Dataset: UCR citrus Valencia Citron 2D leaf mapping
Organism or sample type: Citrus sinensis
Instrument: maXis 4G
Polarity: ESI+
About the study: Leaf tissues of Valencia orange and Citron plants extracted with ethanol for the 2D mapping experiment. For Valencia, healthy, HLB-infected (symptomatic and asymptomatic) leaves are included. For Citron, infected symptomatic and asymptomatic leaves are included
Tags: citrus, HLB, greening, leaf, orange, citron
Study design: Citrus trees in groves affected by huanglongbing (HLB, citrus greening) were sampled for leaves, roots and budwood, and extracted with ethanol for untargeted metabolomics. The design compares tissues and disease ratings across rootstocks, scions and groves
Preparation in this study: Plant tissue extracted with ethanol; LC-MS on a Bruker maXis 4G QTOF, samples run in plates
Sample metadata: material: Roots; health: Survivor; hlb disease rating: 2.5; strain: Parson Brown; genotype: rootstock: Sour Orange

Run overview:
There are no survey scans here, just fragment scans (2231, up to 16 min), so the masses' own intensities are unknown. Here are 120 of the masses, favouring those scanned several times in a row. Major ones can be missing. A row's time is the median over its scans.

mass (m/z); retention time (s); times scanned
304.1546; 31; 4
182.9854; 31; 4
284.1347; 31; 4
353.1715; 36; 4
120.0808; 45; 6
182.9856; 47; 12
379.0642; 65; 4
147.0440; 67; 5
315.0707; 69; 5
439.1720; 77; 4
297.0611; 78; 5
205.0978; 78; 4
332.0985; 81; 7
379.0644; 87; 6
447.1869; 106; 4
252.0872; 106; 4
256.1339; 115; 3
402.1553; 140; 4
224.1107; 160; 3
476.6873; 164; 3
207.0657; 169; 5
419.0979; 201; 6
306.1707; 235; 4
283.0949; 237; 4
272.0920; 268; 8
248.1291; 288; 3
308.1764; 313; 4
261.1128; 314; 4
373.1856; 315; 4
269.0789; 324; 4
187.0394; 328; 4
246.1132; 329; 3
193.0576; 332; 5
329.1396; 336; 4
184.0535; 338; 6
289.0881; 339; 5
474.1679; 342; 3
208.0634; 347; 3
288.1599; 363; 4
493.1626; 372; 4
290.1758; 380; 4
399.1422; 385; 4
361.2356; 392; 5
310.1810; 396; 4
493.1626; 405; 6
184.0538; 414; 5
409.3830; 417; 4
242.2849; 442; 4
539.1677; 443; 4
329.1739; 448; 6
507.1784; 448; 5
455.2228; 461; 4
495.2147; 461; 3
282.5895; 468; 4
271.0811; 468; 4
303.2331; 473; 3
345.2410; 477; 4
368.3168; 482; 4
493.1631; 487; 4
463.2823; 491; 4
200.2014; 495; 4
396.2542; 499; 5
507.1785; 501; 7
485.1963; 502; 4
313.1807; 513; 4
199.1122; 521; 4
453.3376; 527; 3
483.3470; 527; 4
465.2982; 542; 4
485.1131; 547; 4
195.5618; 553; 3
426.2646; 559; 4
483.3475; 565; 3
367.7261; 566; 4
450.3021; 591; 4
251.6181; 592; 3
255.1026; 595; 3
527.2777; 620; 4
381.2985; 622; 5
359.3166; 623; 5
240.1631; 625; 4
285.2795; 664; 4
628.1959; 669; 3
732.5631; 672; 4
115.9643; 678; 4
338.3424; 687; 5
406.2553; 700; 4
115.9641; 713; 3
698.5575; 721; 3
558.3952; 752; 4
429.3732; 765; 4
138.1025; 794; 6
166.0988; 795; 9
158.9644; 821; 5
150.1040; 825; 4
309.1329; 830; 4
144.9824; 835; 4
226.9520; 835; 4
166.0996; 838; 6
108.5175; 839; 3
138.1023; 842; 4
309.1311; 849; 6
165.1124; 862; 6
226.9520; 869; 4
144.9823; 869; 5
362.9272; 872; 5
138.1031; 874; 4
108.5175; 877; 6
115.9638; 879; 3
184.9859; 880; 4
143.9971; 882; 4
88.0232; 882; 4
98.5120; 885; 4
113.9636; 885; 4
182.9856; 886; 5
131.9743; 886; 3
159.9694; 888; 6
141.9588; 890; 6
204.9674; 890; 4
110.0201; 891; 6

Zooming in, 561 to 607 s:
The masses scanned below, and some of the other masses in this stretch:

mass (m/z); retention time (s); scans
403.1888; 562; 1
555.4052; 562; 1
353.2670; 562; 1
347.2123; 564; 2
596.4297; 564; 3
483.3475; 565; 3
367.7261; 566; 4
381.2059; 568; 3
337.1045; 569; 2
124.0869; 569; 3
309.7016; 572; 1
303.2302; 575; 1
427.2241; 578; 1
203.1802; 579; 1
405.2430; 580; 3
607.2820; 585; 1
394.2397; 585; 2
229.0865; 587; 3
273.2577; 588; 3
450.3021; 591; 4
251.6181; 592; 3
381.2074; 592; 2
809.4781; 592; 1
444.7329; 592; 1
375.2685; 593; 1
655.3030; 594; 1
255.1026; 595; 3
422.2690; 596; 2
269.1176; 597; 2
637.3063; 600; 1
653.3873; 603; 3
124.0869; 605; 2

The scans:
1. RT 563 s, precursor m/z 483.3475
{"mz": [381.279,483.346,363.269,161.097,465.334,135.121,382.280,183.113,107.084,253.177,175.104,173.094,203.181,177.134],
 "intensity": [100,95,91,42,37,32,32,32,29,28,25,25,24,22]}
Fragments: 381.279 C26H37O2+, 363.269 C26H35O+, 161.097 C11H13O+. Tentative composition C31H47O4+.

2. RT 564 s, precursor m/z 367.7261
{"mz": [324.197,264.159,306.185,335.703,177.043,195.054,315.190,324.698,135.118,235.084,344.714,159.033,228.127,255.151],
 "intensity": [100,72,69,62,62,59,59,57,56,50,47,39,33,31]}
Precursor loses CH4O to 335.703. Fragments with one fitting formula: 135.118 C10H15+. No confident formula. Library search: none.

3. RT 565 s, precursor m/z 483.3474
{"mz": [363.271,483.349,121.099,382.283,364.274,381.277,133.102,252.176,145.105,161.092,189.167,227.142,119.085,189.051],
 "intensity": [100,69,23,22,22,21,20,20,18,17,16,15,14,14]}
Fragments: 381.277 C26H37O2+, 363.271 C26H35O+, 133.102 C10H13+, 119.085 C9H11+. Tentative composition C31H47O4+. (p = 0.83)

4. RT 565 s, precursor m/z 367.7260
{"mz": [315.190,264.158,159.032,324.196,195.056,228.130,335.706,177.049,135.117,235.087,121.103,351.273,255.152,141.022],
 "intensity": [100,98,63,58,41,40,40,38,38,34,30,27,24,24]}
Fragments with one fitting formula: 135.117 C10H15+. No confident formula. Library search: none.

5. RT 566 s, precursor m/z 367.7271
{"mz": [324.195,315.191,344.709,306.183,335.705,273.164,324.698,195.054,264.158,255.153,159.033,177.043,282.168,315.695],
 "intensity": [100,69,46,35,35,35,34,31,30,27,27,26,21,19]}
No confident formula. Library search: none.

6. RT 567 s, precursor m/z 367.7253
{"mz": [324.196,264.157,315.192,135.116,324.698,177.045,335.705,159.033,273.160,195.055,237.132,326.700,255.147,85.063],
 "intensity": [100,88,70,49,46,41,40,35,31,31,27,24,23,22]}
No confident formula. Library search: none.

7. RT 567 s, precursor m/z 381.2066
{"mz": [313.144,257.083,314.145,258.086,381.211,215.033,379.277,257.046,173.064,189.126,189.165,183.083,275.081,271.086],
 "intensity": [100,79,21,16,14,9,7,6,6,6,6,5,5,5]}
Precursor loses C5H8 to 313.144. Ion C24H29O4+, likely [M+H]+ of C24H28O4; structure open. A better scan would help confirm this. (p = 0.81).
Possible structures for C24H28O4 [M+H]+ (probability): 0.39 Ponfolin, C=CC(C)(C)Oc1c2c(c(C(C)(C)C=C)c3oc(=O)ccc13)OC(C)(C)C=C2; 0.05 Clausarin, C=CC(C)(C)c1cc2c(O)c3c(c(C(C)(C)C=C)c2oc1=O)OC(C)(C)C=C3; 0.56 something else

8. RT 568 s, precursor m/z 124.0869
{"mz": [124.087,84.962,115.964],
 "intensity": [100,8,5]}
Tentative composition C6H10N3+. A better scan would help confirm this.

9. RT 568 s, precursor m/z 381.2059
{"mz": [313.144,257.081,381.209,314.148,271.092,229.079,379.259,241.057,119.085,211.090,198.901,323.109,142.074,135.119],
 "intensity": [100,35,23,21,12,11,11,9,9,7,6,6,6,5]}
Precursor loses C5H8 to 313.144. Ion C24H29O4+, likely [M+H]+ of C24H28O4; structure open. A better scan would help confirm this. (p = 0.81).
Possible structures for C24H28O4 [M+H]+ (probability): 0.39 Ponfolin, C=CC(C)(C)Oc1c2c(c(C(C)(C)C=C)c3oc(=O)ccc13)OC(C)(C)C=C2; 0.05 Clausarin, C=CC(C)(C)c1cc2c(O)c3c(c(C(C)(C)C=C)c2oc1=O)OC(C)(C)C=C3; 0.56 something else

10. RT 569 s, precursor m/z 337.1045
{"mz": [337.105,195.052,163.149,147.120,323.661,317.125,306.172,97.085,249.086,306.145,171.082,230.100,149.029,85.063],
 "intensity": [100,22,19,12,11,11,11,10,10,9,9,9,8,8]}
No confident formula. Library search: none.

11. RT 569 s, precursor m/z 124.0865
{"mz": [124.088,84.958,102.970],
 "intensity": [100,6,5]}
Tentative composition C6H10N3+.

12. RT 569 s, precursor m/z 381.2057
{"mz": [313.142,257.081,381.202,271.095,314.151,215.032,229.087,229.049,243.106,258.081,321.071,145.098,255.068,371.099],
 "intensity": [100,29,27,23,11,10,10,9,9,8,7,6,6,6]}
Precursor loses C5H8 to 313.142. Assigned product ions: 313.142 C19H21O4+, 271.095 C16H15O4+, 257.081 C15H13O4+, 255.068 C15H11O4+, 229.087 C14H13O3+, 229.049 C13H9O4+. Ion C24H29O4+, likely [M+H]+ of C24H28O4; structure open. (p = 0.81).
Possible structures for C24H28O4 [M+H]+ (probability): 0.48 Ponfolin, C=CC(C)(C)Oc1c2c(c(C(C)(C)C=C)c3oc(=O)ccc13)OC(C)(C)C=C2; 0.06 Clausarin, C=CC(C)(C)c1cc2c(O)c3c(c(C(C)(C)C=C)c2oc1=O)OC(C)(C)C=C3; 0.46 something else

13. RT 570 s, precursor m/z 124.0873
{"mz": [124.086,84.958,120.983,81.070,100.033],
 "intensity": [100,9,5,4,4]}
Tentative composition C6H10N3+.

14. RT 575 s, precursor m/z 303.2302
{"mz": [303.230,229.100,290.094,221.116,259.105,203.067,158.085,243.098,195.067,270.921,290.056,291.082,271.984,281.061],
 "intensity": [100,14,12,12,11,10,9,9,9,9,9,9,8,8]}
Ion formula C18H32NaO2+; adduct and structure open. Another ion of the same compound would help confirm this.

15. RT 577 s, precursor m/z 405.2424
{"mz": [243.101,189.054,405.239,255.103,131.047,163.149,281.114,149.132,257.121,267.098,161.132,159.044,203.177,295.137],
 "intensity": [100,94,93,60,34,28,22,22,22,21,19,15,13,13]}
Fragments with one fitting formula: 163.149 C12H19+. Formula candidates: C19H37N2O5S+, score 0.18. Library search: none.

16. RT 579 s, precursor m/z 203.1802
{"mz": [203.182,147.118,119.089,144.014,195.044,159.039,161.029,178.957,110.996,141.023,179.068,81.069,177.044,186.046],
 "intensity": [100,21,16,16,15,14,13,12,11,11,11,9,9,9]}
Precursor loses C4H8 to 147.118. Fragments with one fitting formula: 147.118 C11H15+. No confident formula. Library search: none.

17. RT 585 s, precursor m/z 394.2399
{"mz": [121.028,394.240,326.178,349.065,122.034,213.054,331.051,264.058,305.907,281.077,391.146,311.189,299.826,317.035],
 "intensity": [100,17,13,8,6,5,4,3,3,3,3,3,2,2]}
Precursor loses C5H8 to 326.178. Formula candidates: C25H32NO3+, score 0.22. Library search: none.

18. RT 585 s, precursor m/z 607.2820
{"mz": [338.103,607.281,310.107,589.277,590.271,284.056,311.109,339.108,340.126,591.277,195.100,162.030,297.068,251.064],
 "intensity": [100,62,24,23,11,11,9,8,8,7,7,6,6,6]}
Precursor loses H2O to 589.277. Tentative composition C37H39N2O6+. A better scan would help confirm this. (p = 0.72)

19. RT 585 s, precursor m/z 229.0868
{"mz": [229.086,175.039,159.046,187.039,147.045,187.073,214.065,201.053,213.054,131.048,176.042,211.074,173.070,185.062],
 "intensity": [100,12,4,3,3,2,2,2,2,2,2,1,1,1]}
Assigned product ions: 213.054 C13H9O3+, 211.074 C14H11O2+, 187.039 C11H7O3+, 175.039 C10H7O3+, 159.046 C10H7O2+, 147.045 C9H7O2+. Ion C14H13O3+, likely [M+H]+ of C14H12O3; structure open. (p = 0.96).
Possible structures for C14H12O3 [M+H]+ (probability): 0.19 Seselin, CC1(C)C=Cc2c(ccc3ccc(=O)oc23)O1; 0.11 Xanthyletin, CC1(C)C=Cc2cc3ccc(=O)oc3cc2O1; 0.70 something else

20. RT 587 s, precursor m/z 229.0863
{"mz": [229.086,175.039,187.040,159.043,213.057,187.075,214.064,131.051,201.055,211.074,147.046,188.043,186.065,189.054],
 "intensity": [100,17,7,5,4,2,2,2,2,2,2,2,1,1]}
Assigned product ions: 213.057 C13H9O3+, 187.040 C11H7O3+, 175.039 C10H7O3+. Ion formula C14H13O3+; adduct and structure open. (p = 1.00)

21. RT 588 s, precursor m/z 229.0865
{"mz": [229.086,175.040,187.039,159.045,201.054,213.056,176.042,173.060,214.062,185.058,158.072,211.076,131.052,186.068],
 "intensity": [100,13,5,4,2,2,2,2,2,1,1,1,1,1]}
Peaks explained: 187.039 C11H7O3+, 175.040 C10H7O3+. Ion formula C14H13O3+; adduct and structure open. (p = 1.00)

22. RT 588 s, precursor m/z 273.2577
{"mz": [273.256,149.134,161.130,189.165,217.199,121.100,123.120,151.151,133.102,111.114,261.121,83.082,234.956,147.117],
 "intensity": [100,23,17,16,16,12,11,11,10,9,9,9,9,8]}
Fragments: 189.165 C14H21+, 149.134 C11H17+, 133.102 C10H13+, 121.100 C9H13+. Ion formula C20H33+; adduct and structure open.

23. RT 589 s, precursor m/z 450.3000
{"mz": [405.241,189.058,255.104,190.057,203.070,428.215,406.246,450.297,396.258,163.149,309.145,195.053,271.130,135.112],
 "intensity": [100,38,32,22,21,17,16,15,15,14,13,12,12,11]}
Tentative composition C29H40NO3+. A better scan would help confirm this. (p = 0.72)

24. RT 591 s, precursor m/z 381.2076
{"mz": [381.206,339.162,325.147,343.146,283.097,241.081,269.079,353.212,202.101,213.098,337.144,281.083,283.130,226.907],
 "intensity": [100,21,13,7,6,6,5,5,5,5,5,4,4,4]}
Precursor loses CO to 353.212, C3H6 to 339.162, C4H8 to 325.147. Ion formula C24H29O4+; adduct and structure open. A better scan would help confirm this.

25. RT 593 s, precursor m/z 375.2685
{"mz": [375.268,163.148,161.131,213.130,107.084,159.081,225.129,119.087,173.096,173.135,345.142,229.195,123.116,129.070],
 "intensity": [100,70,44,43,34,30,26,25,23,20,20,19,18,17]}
No confident formula. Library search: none.

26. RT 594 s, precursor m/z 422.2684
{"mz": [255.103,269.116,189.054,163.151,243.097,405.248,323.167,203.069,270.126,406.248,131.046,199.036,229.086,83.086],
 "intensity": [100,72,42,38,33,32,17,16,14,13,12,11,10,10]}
Fragments with one fitting formula: 83.086 C6H11+. Formula candidates: C27H36NO3+, score 0.46. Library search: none.

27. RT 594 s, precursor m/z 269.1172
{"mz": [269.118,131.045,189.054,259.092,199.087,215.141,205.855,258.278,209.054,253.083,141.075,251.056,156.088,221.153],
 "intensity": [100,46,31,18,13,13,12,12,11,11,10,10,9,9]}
Tentative composition C17H17O3+. A better scan would help confirm this. Much of the strong signal is not assigned to this ion.

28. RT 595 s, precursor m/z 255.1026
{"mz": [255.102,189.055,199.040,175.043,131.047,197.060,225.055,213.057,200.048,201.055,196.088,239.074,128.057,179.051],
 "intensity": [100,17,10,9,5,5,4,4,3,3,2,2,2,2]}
Fragments: 225.055 C14H9O3+, 213.057 C13H9O3+, 201.055 C12H9O3+, 199.040 C12H7O3+, 197.060 C13H9O2+, 189.055 C11H9O3+. Ion formula C16H15O3+; adduct and structure open. (p = 1.00)

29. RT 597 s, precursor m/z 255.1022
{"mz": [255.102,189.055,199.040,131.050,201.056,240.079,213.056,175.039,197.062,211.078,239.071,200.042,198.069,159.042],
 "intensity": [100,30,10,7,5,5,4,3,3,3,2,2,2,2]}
Fragment formulas: 213.056 C13H9O3+, 201.056 C12H9O3+, 199.040 C12H7O3+, 189.055 C11H9O3+, 175.039 C10H7O3+, 131.050 C9H7O+. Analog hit: Micromarin F | COc1ccc2ccc(=O)oc2c1CC=C(C)CO | [M+H-H2O]+ | delta +12.0000 | +C. Ion formula C16H15O3+. Treat the relationship as a lead only.

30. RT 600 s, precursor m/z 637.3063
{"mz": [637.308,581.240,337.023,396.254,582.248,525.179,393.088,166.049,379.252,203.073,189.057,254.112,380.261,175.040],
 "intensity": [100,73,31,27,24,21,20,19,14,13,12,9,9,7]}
Tentative composition C23H46N6NaO13+. A better scan would help confirm this. (p = 0.66).
Possible structures for C23H46N6O13 [M+Na]+ (probability): 0.21 Neomycin, NCC1OC(OC2C(CO)OC(OC3C(O)C(N)CC(N)C3OC3OC(CN)C(O)C(O)C3N)C2O)C(N)C(O)C1O; 0.79 something else

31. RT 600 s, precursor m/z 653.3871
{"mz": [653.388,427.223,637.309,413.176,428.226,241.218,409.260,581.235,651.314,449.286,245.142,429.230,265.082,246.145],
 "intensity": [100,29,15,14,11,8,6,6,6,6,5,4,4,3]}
Ion C33H58NaO11+, likely [M+Na]+ of C33H58O11; structure open. A better scan would help confirm this. (p = 0.83)

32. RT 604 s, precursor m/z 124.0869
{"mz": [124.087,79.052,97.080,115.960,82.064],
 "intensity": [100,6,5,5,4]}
Ion C6H10N3+, likely [M+H]+ of C6H9N3; structure open.

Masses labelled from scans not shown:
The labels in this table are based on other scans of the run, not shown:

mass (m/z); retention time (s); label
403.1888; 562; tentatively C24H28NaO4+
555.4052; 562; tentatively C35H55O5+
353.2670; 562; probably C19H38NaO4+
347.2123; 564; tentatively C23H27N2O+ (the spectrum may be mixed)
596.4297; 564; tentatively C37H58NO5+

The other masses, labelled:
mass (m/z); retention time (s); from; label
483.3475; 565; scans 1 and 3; tentatively C31H47O4+
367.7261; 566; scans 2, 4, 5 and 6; unassigned
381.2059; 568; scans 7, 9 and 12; probably C24H28O4 [M+H]+
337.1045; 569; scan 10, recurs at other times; unassigned (perhaps background, or a peak's tail)
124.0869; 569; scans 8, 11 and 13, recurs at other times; tentatively C6H10N3+ (perhaps background, or a peak's tail)
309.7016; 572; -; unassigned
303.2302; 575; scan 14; probably C18H32NaO2+
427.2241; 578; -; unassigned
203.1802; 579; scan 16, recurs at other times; unassigned (perhaps background, or a peak's tail)
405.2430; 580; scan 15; unassigned
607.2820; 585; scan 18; tentatively C37H39N2O6+
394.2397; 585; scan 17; unassigned
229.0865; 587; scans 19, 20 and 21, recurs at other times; probably C14H12O3 [M+H]+ (perhaps background, or a peak's tail)
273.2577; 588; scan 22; probably C20H33+
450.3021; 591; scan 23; tentatively C29H40NO3+
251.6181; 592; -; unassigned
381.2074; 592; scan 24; probably C24H29O4+
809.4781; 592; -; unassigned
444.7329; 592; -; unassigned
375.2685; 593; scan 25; unassigned
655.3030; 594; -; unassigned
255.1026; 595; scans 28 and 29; C16H15O3+
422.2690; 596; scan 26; unassigned
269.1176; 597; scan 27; tentatively C17H17O3+ (the spectrum may be mixed)
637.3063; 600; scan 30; tentatively C23H46N6NaO13+
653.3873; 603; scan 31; probably C33H58O11 [M+Na]+
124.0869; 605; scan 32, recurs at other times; probably C6H9N3 [M+H]+ (perhaps background, or a peak's tail)